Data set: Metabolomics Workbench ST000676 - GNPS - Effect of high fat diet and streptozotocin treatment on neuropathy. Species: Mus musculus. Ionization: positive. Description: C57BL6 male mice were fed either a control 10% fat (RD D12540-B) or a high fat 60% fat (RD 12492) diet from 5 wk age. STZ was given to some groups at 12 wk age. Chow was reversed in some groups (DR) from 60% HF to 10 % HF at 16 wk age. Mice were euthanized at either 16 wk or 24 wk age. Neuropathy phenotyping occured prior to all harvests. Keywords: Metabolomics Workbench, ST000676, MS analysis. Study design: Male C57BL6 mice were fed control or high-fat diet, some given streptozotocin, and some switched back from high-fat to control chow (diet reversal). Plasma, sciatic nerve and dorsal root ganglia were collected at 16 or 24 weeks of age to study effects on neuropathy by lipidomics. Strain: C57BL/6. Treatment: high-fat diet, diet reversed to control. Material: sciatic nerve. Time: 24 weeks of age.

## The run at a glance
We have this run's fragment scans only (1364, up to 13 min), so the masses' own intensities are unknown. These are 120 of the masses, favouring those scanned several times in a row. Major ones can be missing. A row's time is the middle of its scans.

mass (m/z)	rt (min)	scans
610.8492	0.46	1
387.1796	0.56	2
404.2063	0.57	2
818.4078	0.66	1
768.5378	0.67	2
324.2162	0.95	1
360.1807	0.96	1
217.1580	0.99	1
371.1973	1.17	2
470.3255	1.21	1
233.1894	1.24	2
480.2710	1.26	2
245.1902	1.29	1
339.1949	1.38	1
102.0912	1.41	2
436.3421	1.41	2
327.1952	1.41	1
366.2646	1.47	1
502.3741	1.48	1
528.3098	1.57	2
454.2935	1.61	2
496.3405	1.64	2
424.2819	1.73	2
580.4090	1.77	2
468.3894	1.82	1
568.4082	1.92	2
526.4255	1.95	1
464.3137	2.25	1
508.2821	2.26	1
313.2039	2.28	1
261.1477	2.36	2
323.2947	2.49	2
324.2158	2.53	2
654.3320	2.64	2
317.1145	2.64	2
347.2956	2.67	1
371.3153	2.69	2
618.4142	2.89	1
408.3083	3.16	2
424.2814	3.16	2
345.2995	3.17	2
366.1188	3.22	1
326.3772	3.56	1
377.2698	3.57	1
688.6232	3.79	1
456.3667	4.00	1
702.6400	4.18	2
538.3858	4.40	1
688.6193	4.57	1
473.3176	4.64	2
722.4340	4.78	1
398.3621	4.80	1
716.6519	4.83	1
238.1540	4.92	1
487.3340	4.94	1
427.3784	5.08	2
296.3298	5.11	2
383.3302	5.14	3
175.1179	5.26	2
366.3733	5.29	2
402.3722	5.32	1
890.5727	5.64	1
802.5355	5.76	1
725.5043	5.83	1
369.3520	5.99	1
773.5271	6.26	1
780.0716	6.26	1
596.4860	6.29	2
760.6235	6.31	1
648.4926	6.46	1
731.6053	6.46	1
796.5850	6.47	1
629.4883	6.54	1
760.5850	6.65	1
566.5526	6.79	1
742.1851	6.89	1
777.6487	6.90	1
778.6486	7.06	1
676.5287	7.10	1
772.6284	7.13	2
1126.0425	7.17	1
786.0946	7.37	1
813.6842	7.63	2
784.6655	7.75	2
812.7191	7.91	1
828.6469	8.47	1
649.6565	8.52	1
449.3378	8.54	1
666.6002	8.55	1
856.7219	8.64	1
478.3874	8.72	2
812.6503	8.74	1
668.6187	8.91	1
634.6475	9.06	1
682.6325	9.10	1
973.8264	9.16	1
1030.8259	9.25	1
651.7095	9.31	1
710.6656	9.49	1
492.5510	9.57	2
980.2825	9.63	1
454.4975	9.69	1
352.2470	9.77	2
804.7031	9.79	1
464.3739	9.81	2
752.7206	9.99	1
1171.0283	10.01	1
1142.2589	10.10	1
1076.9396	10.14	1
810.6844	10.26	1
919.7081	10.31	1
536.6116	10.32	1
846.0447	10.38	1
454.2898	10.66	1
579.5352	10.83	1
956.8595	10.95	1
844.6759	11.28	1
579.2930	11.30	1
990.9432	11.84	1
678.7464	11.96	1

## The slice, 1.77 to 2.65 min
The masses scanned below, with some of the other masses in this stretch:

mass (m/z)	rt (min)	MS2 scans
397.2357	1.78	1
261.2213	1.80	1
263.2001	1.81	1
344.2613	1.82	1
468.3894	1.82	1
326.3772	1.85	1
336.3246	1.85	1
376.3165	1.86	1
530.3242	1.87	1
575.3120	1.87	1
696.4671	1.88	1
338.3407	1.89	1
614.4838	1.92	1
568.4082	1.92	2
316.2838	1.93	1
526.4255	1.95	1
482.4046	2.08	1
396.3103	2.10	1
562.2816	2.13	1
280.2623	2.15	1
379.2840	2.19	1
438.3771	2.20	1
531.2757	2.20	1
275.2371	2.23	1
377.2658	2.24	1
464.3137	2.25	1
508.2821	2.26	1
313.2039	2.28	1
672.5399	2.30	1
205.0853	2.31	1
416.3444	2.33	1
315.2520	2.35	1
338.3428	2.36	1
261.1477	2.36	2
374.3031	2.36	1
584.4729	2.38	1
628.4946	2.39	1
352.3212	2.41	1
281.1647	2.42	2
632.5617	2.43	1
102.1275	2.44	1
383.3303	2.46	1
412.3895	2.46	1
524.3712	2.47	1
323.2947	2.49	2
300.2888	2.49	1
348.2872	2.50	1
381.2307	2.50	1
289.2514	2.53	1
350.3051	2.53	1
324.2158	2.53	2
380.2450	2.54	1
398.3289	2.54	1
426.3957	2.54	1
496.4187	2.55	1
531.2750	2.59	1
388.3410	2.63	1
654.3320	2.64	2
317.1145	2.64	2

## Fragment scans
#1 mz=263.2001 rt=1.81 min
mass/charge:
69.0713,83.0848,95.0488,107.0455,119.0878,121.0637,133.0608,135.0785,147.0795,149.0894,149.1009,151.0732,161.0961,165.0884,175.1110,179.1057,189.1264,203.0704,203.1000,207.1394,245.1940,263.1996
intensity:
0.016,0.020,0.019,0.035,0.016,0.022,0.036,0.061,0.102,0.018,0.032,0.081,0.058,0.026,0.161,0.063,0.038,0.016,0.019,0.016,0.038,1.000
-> Composition C17H27O2+; not identified further. This scan alone may not settle the call.
Assigned peaks: 83.0848 C6H11+ | 95.0488 C6H7O+ | 121.0637 C8H9O+ | 147.0795 C10H11O+ | 161.0961 C11H13O+ | 175.1110 C12H15O+ (loss of C5H12O) | 179.1057 C11H15O2+ (loss of C6H12) | 189.1264 C13H17O+ (loss of C4H10O) | 263.1996 precursor

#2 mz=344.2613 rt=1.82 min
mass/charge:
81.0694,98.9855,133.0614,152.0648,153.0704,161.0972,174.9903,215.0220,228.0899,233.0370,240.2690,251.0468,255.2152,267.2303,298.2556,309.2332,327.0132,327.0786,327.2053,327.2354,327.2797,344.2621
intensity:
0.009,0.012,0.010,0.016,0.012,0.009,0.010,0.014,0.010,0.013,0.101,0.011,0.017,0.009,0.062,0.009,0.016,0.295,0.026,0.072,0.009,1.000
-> Likely formula C19H37NO2S ([M+H]+, ion C19H38NO2S+).

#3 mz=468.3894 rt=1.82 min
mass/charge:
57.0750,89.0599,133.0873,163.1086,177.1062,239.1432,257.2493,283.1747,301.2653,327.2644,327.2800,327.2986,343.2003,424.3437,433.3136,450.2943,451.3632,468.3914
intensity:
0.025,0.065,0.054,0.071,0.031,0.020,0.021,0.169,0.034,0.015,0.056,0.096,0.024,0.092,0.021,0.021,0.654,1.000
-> Likely formula C24H50O7 ([M+NH4]+, ion C24H54NO7+). Class: Organooxygen compounds. This scan alone may not settle the call.
Assigned peaks: 283.1747 C12H27O7+ | 451.3632 C24H51O7+ (loss of NH3) | 468.3914 precursor
Possible structures for C24H50O7 [M+NH4]+ (probability): Hexaethylene glycol monododecyl ether, CCCCCCCCCCCCOCCOCCOCCOCCOCCOCCO 41% | CCCCCCCCCCC(C)OCCOCCOCCOCCOCCOCCO (in silico) 4% | CCCCCCCC(CCCC)OCCOCCOCCOCCOCCOCCO 3% | none of these 52%

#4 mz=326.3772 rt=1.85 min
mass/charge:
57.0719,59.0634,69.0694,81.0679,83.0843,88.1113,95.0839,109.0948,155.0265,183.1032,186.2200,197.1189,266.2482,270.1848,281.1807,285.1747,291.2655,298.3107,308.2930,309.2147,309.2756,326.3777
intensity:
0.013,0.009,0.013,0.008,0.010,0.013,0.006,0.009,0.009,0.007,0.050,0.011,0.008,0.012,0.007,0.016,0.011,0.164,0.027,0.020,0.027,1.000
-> Tentative composition C22H48N+.

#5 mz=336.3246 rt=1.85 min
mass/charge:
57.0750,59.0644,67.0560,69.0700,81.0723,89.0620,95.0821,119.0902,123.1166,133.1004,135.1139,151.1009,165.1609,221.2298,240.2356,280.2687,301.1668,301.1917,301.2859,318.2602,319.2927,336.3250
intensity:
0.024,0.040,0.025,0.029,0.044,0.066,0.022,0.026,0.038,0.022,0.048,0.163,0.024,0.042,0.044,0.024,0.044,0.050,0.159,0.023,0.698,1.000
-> Composition C22H42NO+; not identified further. This scan alone may not settle the call.

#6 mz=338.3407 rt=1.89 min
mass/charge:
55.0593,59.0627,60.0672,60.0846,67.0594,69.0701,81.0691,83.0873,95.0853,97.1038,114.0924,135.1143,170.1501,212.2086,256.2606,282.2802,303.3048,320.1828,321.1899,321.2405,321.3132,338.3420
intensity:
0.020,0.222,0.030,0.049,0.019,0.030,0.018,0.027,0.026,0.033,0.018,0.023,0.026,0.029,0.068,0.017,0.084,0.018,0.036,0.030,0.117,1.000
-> Mass differences fit NH3 to 321.3132. Low-mass fragments fit 95.0853 C7H11+, 81.0691 C6H9+, 69.0701 C5H9+. Formula: undetermined. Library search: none.

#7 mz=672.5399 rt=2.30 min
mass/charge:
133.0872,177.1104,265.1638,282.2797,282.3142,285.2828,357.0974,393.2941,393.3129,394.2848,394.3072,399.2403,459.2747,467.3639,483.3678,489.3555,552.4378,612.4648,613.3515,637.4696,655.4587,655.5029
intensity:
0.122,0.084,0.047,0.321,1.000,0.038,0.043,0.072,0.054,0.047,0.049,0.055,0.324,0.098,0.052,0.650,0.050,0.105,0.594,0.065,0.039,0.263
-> Tentative composition C38H74NO8+. The call may need more than this one scan.

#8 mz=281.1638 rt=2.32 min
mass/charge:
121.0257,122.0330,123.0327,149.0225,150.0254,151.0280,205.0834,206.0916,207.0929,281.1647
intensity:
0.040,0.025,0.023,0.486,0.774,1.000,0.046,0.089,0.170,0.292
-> Tentative composition C16H23O4+. What was isolated is the M+2 isotope of that ion.

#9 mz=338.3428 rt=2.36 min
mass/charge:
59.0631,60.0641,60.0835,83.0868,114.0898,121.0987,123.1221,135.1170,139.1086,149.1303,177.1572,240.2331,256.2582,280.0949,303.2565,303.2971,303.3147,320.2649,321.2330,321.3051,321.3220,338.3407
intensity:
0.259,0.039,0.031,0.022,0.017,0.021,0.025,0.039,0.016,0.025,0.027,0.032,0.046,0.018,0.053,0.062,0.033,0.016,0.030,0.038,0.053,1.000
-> Tentative composition C22H44NO+. The call may need more than this one scan.

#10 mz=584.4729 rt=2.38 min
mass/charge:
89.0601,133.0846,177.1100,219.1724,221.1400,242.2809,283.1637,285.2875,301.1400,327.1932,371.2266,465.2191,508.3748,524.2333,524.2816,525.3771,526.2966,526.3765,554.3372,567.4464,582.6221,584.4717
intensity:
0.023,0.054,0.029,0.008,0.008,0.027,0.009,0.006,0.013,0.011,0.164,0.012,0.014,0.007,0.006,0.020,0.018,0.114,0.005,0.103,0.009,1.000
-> Tentatively CCCCCCCCCCCCCCOCCOCCOCCOCCOCCOCCOCCOCCO or a related isomer (C30H62O9, [M+NH4]+). This scan alone may not settle the call.
Assigned peaks: 89.0601 C4H9O2+ | 133.0846 C6H13O3+ | 219.1724 C15H23O+ | 371.2266 C16H35O9+ | 567.4464 C30H63O9+ (loss of NH3) | 584.4717 precursor

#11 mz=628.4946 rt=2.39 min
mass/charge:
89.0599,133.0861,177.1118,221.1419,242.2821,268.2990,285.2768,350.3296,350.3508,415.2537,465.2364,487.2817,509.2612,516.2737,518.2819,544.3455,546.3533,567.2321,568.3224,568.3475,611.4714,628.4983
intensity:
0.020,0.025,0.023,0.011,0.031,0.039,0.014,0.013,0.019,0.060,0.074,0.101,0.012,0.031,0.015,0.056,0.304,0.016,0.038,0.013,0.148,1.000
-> Composition C32H70NO10+; not identified further.

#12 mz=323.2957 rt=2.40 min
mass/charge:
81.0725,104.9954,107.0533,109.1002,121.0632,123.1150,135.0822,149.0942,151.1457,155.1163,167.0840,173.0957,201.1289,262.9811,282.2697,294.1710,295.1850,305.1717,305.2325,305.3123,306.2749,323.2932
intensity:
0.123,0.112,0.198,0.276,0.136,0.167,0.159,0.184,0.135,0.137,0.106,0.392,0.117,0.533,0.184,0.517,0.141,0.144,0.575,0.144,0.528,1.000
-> Low-mass fragments fit 109.1002 C8H13+. Formula: undetermined. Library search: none.

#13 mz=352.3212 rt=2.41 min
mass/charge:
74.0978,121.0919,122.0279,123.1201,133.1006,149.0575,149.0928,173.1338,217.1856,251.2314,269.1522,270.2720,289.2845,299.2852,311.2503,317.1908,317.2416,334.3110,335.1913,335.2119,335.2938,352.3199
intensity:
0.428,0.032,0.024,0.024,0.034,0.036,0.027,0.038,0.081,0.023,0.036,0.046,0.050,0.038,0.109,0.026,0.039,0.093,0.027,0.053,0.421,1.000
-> Tentative composition C22H42NO2+.

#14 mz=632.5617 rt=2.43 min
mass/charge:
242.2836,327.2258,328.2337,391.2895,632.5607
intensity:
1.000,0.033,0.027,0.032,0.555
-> Tentative composition C40H74NO4+.
Assigned peaks: 242.2836 C16H36N+ | 632.5607 precursor

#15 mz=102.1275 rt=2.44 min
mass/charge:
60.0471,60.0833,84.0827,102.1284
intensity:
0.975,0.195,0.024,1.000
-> Tentative composition C6H16N+.

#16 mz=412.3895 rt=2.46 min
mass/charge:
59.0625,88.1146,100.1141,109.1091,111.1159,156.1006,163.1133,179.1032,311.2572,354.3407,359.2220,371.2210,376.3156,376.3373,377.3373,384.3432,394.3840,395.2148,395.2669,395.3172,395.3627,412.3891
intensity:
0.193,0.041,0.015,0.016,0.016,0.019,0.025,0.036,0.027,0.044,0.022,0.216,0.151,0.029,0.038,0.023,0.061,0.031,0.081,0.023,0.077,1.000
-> Mass differences fit NH3 to 395.3627. Low-mass fragments fit 111.1159 C8H15+. Formula: undetermined. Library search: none.

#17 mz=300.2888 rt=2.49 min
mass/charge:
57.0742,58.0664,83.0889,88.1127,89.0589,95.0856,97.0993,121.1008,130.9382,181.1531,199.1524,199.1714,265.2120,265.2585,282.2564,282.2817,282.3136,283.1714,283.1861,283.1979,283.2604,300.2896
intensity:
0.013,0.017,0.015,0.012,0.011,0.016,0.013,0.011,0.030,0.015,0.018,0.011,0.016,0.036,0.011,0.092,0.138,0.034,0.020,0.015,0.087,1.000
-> Composition C18H38NO2+; not identified further.

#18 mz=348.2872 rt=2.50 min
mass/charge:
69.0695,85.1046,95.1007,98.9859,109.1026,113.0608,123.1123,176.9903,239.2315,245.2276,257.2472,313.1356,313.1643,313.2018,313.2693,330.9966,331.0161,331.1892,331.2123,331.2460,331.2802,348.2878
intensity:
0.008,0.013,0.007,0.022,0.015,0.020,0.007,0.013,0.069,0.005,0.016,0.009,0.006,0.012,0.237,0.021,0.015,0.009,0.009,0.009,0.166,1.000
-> Tentative composition C20H39NNaO2+. This ion alone may not settle the call.

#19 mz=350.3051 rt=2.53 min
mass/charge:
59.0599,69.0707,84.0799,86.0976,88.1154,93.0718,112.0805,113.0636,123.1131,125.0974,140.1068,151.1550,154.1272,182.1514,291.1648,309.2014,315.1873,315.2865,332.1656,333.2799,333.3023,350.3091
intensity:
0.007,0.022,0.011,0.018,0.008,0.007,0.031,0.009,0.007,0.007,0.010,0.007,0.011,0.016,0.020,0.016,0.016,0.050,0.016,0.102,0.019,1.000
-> Low-mass fragments fit 84.0799 C5H10N+, 69.0707 C5H9+, 59.0599 C2H7N2+. Formula: undetermined. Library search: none.

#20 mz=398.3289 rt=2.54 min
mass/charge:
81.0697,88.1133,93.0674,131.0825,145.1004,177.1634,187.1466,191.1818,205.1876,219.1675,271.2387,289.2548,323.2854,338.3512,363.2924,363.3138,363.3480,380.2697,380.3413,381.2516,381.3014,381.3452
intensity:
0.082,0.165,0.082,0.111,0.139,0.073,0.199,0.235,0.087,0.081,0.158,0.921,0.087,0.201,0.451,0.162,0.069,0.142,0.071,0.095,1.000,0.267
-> Tentative composition C23H44NO4+. This scan alone may not settle the call.

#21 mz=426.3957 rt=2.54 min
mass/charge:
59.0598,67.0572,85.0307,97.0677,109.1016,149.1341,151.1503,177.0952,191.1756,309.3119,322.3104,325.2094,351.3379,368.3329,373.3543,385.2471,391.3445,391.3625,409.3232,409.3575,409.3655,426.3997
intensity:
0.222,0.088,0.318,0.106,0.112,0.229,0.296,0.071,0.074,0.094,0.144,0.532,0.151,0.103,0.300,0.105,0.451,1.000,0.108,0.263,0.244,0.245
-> Tentative composition C26H52NO3+. This scan alone may not settle the call.

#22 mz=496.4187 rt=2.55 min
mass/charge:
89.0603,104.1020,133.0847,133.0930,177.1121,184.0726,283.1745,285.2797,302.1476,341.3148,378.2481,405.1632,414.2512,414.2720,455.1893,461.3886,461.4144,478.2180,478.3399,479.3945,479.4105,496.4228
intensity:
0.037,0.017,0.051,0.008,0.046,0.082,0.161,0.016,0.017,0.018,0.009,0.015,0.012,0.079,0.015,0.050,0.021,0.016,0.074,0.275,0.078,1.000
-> Likely formula C26H54O7 ([M+NH4]+, ion C26H58NO7+). This scan alone may not settle the call.
Assigned peaks: 283.1745 C12H27O7+ | 479.3945 C26H55O7+ (loss of NH3) | 496.4228 precursor

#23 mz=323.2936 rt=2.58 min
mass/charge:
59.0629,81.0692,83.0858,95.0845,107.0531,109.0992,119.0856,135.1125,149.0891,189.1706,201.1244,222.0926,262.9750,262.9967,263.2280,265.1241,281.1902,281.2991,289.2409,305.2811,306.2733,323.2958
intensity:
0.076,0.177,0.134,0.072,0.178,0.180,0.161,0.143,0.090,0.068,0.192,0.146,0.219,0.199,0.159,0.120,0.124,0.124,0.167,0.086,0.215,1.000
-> Tentative composition C21H39O2+.

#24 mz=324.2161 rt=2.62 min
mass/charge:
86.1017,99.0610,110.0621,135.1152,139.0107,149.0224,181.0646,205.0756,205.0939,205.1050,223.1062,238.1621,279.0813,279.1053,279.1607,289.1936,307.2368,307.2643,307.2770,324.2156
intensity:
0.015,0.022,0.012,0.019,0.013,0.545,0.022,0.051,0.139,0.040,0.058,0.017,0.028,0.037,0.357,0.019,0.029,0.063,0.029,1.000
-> Tentative composition C18H30NO4+. This scan alone may not settle the call.

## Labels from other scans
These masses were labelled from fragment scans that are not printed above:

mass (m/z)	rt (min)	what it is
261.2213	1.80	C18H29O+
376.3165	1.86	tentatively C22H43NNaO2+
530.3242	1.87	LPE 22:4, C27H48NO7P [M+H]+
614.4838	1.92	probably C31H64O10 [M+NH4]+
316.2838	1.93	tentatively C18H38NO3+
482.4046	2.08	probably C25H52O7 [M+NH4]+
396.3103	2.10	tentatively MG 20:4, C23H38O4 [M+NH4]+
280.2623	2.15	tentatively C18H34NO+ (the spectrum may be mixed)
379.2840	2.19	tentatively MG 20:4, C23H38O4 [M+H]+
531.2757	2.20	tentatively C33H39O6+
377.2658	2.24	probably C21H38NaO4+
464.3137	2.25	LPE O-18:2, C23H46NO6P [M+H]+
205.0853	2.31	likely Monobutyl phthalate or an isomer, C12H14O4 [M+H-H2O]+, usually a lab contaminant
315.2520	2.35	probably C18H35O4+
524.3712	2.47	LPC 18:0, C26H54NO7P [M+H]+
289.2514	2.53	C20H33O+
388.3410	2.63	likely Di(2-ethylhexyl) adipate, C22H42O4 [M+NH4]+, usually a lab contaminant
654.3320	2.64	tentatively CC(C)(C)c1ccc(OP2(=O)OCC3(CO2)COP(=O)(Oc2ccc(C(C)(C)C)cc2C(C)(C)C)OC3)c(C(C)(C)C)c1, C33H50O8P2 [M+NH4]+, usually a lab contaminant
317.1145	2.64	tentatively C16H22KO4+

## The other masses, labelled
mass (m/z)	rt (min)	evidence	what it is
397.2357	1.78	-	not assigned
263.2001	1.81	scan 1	probably C17H27O2+
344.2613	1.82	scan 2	probably C19H37NO2S [M+H]+
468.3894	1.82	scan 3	probably C24H50O7 [M+NH4]+
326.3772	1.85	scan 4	tentatively C22H48N+
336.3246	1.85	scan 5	probably C22H42NO+
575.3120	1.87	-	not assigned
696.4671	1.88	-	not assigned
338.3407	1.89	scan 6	not assigned
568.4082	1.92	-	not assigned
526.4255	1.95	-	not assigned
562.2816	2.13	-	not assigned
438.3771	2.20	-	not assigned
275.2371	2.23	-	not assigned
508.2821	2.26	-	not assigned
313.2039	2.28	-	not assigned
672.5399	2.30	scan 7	tentatively C38H74NO8+
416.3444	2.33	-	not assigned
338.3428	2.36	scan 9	tentatively C22H44NO+
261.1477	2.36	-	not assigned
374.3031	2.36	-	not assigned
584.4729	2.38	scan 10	tentatively CCCCCCCCCCCCCCOCCOCCOCCOCCOCCOCCOCCOCCO or an isomer, C30H62O9 [M+NH4]+, usually a lab contaminant
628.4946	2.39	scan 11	probably C32H70NO10+, in a PEG-type series, so probably a contaminant
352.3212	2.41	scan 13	tentatively C22H42NO2+
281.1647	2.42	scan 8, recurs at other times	perhaps an isotope peak of C16H23O4+ (perhaps background, or a peak's tail)
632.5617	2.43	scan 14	tentatively C40H74NO4+
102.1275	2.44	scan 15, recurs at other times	tentatively C6H16N+ (perhaps background, or a peak's tail)
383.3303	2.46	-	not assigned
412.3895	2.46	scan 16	not assigned
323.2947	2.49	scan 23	tentatively C21H39O2+
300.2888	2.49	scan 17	probably C18H38NO2+
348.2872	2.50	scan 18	tentatively C20H39NNaO2+
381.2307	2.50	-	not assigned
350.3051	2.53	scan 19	not assigned
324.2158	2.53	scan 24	tentatively C18H30NO4+
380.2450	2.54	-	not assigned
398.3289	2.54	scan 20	tentatively C23H44NO4+
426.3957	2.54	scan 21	tentatively C26H52NO3+
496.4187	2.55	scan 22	probably C26H54O7 [M+NH4]+, in a PEG-type series, so probably a contaminant
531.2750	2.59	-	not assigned